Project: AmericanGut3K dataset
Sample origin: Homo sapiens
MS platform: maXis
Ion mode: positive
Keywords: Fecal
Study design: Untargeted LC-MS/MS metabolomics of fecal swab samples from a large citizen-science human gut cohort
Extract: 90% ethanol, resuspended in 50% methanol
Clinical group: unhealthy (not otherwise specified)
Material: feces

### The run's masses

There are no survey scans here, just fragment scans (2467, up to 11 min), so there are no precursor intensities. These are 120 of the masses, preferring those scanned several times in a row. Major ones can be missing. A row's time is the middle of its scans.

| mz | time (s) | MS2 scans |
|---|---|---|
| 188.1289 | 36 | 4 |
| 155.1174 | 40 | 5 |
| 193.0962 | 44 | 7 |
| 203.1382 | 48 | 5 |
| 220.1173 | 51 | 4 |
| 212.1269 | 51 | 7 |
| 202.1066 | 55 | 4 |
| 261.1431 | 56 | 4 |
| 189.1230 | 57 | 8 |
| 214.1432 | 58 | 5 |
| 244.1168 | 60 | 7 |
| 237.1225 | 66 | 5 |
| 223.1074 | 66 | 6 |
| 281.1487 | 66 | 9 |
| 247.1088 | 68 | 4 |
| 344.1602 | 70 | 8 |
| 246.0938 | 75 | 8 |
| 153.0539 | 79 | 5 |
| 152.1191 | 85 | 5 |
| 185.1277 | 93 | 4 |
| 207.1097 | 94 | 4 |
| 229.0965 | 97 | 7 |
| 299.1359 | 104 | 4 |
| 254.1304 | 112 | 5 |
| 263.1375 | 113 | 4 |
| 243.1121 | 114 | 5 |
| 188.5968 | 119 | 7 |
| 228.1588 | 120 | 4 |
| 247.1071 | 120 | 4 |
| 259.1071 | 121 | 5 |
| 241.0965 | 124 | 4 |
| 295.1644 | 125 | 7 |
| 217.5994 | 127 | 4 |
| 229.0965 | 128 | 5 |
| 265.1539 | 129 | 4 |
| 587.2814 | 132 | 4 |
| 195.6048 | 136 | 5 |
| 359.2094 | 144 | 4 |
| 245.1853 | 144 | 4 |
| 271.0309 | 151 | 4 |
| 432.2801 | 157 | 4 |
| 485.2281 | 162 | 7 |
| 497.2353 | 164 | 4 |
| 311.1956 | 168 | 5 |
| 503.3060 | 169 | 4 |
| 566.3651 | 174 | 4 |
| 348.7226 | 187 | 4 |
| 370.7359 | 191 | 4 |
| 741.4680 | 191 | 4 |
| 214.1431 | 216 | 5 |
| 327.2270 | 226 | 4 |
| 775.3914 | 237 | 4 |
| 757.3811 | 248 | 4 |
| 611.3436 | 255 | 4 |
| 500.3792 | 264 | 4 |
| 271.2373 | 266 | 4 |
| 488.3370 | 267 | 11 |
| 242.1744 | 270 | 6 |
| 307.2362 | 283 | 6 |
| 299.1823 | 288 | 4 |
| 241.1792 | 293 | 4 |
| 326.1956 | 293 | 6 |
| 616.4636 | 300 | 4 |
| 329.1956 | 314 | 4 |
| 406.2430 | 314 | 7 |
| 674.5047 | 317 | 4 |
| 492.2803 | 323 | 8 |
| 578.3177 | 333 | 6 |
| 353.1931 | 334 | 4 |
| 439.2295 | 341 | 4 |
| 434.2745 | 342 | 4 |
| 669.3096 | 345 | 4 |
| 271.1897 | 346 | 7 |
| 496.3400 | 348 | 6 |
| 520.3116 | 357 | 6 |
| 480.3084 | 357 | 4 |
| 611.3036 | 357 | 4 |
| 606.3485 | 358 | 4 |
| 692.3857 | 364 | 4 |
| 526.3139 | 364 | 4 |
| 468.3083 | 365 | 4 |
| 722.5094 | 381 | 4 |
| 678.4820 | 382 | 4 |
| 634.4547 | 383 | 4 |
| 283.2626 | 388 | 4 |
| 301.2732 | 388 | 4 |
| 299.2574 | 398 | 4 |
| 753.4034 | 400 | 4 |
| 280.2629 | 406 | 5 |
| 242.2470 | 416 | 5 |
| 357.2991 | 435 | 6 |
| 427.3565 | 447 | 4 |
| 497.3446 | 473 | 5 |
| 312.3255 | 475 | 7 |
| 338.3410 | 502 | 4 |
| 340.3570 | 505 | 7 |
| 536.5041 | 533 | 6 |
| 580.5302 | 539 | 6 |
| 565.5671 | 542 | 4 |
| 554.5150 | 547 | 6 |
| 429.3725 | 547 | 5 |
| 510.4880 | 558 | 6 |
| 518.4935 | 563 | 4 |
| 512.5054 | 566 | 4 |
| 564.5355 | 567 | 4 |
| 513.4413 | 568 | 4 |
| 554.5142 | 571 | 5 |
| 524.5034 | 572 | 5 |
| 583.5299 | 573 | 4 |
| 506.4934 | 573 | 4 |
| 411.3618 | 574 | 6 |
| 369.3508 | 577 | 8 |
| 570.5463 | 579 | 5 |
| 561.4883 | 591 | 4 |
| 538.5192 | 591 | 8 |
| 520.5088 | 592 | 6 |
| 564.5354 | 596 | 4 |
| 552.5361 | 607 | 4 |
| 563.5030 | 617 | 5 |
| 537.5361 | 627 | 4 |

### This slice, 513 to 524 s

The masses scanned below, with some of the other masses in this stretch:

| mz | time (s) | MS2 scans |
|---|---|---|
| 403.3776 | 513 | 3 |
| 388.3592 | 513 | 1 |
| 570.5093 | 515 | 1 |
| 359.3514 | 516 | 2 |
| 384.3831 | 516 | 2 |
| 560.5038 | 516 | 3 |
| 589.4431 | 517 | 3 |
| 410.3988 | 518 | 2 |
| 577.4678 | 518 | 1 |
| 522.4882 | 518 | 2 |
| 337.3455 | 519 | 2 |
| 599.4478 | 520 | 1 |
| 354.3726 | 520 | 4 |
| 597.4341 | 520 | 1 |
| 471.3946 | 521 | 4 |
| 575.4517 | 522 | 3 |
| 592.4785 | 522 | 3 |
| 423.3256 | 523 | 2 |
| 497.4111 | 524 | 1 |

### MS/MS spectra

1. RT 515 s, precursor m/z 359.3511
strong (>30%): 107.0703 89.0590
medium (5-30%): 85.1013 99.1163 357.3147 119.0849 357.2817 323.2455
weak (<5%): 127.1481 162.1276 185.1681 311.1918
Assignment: Likely formula C22H46O3 ([M+H]+, ion C22H47O3+). Estimated probability 0.95.
Peak formulas, by exact mass:
- 85.1013 = C6H13+
- 99.1163 = C7H15+
- 107.0703 = C4H11O3+
- 127.1481 = C9H19+
Ranked candidates for C22H46O3 [M+H]+:
- 2-(2-octadecoxyethoxy)ethanol, CCCCCCCCCCCCCCCCCCOCCOCCO, p=42%
- 2-[2-(16-methylheptadecoxy)ethoxy]ethanol, CC(C)CCCCCCCCCCCCCCCOCCOCCO, p=6%
- not listed, p=52%

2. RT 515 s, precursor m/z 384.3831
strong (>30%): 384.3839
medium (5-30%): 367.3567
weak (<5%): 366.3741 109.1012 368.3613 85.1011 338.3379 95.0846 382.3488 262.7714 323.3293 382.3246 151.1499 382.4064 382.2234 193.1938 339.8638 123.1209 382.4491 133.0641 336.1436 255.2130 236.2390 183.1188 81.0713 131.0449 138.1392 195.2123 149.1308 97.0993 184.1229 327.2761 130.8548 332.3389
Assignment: The ion is C24H50NO2+. Estimated probability 0.99.
Peak formulas, by exact mass:
- 85.1011 = C6H13+
- 95.0846 = C7H11+
- 109.1012 = C8H13+
- 193.1938 = C14H25+
- 323.3293 = C22H43O+ (loss of C2H7NO)
- 367.3567 = C24H47O2+ (loss of NH3)
- 384.3839 = C24H50NO2+ precursor

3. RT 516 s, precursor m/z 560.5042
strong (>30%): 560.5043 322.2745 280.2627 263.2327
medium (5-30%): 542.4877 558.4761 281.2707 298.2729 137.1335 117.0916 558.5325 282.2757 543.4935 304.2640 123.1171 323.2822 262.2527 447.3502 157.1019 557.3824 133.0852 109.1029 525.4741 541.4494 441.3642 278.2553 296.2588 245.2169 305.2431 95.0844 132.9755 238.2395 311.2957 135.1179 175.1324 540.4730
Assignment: Best ion formula, uncertain: C36H66NO3+.

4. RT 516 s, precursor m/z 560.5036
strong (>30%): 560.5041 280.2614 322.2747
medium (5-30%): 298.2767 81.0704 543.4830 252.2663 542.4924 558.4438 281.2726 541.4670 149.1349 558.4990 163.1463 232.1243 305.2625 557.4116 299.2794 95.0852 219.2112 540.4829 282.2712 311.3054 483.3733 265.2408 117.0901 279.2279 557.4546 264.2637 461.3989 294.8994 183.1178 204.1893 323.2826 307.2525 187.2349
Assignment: Best ion formula, uncertain: C36H66NO3+.

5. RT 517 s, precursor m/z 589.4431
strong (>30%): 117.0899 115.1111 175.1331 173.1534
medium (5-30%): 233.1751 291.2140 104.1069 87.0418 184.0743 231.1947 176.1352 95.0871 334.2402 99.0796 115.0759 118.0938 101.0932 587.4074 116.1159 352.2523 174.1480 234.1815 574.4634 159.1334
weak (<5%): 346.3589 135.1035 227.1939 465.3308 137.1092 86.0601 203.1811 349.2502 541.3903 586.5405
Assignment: Best ion formula, uncertain: C36H61O6+. A better scan would help confirm this. Estimated probability 0.74.
Peak formulas, by exact mass:
- 99.0796 = C6H11O+
- 115.0759 = C6H11O2+
- 115.1111 = C7H15O+
- 117.0899 = C6H13O2+
- 173.1534 = C10H21O2+
- 175.1331 = C9H19O3+
- 231.1947 = C13H27O3+
- 233.1751 = C12H25O4+

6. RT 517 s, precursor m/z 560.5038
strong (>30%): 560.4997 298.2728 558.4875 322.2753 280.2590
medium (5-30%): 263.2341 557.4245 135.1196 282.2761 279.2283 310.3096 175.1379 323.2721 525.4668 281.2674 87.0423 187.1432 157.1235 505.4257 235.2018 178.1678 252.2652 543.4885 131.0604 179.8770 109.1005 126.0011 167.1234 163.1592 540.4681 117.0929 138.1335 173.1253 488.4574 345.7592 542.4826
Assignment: Best ion formula, uncertain: C36H66NO3+.

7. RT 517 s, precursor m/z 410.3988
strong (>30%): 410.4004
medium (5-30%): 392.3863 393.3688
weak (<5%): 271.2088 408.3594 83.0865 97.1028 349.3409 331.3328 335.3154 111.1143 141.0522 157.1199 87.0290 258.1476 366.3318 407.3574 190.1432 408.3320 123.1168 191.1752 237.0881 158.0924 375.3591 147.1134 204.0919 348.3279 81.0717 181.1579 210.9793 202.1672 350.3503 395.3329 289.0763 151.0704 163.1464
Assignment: The ion is C26H52NO2+.

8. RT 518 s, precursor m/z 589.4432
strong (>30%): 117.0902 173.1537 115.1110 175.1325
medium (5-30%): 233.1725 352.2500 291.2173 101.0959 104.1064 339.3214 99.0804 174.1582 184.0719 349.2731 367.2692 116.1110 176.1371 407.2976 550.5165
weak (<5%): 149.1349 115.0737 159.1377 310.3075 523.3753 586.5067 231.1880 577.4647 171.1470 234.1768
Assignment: Best ion formula, uncertain: C36H61O6+. A better scan would help confirm this. Estimated probability 0.69.
Peak formulas, by exact mass:
- 99.0804 = C6H11O+
- 101.0959 = C6H13O+
- 115.1110 = C7H15O+
- 117.0902 = C6H13O2+
- 159.1377 = C9H19O2+
- 173.1537 = C10H21O2+
- 175.1325 = C9H19O3+
- 291.2173 = C15H31O5+
- 349.2731 = C22H37O3+
- 523.3753 = C34H51O4+

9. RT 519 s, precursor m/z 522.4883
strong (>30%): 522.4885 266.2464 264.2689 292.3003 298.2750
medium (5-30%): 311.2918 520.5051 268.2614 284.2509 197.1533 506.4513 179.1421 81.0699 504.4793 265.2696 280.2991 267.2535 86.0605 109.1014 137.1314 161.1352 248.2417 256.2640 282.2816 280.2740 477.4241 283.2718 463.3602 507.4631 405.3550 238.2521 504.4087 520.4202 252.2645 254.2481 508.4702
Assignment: Best ion formula, uncertain: C33H64NO3+. Estimated probability 0.61.
Peak formulas, by exact mass:
- 81.0699 = C6H9+
- 86.0605 = C4H8NO+
- 109.1014 = C8H13+
- 137.1314 = C10H17+
- 179.1421 = C12H19O+
- 197.1533 = C12H21O2+
- 238.2521 = C16H32N+
- 254.2481 = C16H32NO+
- 256.2640 = C16H34NO+
- 264.2689 = C18H34N+
- 266.2464 = C17H32NO+
- 268.2614 = C17H34NO+
- 280.2991 = C19H38N+
- 292.3003 = C20H38N+
- 508.4702 = C32H62NO3+ (loss of CH2)
- 522.4885 = C33H64NO3+ precursor

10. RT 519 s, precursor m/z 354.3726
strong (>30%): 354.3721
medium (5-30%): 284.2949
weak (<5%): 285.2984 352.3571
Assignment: Likely formula C23H47NO ([M+H]+, ion C23H48NO+). Estimated probability 0.98.
Peak formulas, by exact mass:
- 284.2949 = C18H38NO+ (loss of C5H10)
- 354.3721 = C23H48NO+ precursor

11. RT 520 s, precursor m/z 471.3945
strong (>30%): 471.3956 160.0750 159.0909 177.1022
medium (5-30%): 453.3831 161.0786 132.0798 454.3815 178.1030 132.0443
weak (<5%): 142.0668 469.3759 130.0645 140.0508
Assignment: [M+H]+ of C30H50N2O2. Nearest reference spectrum N-arachinoyl-5-hydroxytryptamide, C(CCCCCCCC)CCCCCCCCCCC(=O)NCCc1c[nH]c2ccc(O)cc12; the fit is partial, so an isomer is as likely. Branching and double-bond position are not determined by this spectrum.
Peak formulas, by exact mass:
- 130.0645 = C9H8N+
- 132.0443 = C8H6NO+
- 132.0798 = C9H10N+
- 159.0909 = C10H11N2+
- 160.0750 = C10H10NO+
- 177.1022 = C10H13N2O+
- 453.3831 = C30H49N2O+ (loss of H2O)
- 471.3956 = C30H51N2O2+ precursor

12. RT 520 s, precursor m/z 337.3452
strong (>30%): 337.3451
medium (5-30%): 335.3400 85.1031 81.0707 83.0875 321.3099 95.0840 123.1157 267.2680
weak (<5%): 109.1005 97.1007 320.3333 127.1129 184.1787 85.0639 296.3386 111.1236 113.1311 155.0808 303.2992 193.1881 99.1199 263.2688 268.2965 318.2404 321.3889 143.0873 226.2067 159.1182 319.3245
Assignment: Best ion formula, uncertain: C23H45O+. A better scan would help confirm this.

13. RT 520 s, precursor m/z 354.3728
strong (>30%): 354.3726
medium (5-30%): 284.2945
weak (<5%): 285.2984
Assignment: Likely formula C23H47NO ([M+H]+, ion C23H48NO+). A better scan would help confirm this. Estimated probability 0.85.
Peak formulas, by exact mass:
- 284.2945 = C18H38NO+ (loss of C5H10)
- 354.3726 = C23H48NO+ precursor

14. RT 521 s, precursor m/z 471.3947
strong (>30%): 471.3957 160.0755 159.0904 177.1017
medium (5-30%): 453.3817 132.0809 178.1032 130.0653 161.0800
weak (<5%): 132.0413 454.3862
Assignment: Tentative: N-arachinoyl-5-hydroxytryptamide (C30H50N2O2, [M+H]+), C(CCCCCCCCCCCCCCCCCC)C(=O)NCCc1c[nH]c2ccc(O)cc12, or a close isomer. Chain isomers are possible.
Peak formulas, by exact mass:
- 130.0653 = C9H8N+
- 132.0809 = C9H10N+
- 159.0904 = C10H11N2+
- 160.0755 = C10H10NO+
- 177.1017 = C10H13N2O+
- 453.3817 = C30H49N2O+ (loss of H2O)
- 471.3957 = C30H51N2O2+ precursor

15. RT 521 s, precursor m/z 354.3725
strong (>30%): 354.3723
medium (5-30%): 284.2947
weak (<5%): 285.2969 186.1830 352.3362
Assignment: Best ion formula, uncertain: C23H48NO+. A better scan would help confirm this. Estimated probability 0.71.
Peak formulas, by exact mass:
- 284.2947 = C18H38NO+ (loss of C5H10)
- 354.3723 = C23H48NO+ precursor

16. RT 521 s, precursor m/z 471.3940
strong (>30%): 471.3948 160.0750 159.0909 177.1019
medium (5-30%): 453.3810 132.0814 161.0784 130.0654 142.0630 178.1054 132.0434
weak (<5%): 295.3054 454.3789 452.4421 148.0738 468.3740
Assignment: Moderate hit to N-arachinoyl-5-hydroxytryptamide, CCCCCCCCCCCCCCCCCCCC(=O)NCCc1c[nH]c2ccc(O)cc12; C30H50N2O2 as [M+H]+. The formula is firmer than the structure. The spectrum does not place double bonds or branches.
Peak formulas, by exact mass:
- 130.0654 = C9H8N+
- 132.0434 = C8H6NO+
- 159.0909 = C10H11N2+
- 160.0750 = C10H10NO+
- 177.1019 = C10H13N2O+
- 453.3810 = C30H49N2O+ (loss of H2O)
- 471.3948 = C30H51N2O2+ precursor

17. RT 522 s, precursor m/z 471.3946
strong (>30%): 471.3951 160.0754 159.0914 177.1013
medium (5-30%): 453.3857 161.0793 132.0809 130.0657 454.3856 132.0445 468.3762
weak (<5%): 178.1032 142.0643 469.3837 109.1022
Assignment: [M+H]+ of C30H50N2O2: N-arachinoyl-5-hydroxytryptamide, CCCCCCCCCCCCCCCCCCCC(=O)NCCc1c[nH]c2ccc(O)cc12, or an isomer much like it. Estimated probability 0.93. Likely class: Indoles and derivatives.
Peak formulas, by exact mass:
- 130.0657 = C9H8N+
- 132.0445 = C8H6NO+
- 132.0809 = C9H10N+
- 142.0643 = C10H8N+
- 159.0914 = C10H11N2+
- 160.0754 = C10H10NO+
- 177.1013 = C10H13N2O+
- 471.3951 = C30H51N2O2+ precursor

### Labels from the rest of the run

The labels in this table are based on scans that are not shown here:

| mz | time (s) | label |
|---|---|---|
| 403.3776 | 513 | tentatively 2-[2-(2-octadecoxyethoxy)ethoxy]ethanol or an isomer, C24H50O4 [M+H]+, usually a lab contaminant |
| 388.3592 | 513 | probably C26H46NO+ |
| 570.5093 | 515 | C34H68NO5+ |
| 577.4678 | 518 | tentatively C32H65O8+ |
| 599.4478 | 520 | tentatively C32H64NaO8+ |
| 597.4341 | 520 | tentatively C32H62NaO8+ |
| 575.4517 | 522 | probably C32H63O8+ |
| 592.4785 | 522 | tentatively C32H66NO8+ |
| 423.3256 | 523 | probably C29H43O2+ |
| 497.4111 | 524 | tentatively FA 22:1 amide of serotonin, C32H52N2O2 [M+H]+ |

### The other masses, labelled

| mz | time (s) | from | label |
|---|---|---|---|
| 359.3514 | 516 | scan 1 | probably C22H46O3 [M+H]+ |
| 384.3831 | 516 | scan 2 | C24H50NO2+ |
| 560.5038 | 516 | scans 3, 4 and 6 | tentatively C36H66NO3+ |
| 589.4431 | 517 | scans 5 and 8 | tentatively C36H61O6+ |
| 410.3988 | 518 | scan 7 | probably C26H52NO2+ |
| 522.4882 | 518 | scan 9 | tentatively C33H64NO3+ |
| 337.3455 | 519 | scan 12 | tentatively C23H45O+ |
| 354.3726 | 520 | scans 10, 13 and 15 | probably C23H47NO [M+H]+ |
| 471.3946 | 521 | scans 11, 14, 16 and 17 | N-arachinoyl-5-hydroxytryptamide or an isomer, C30H50N2O2 [M+H]+ |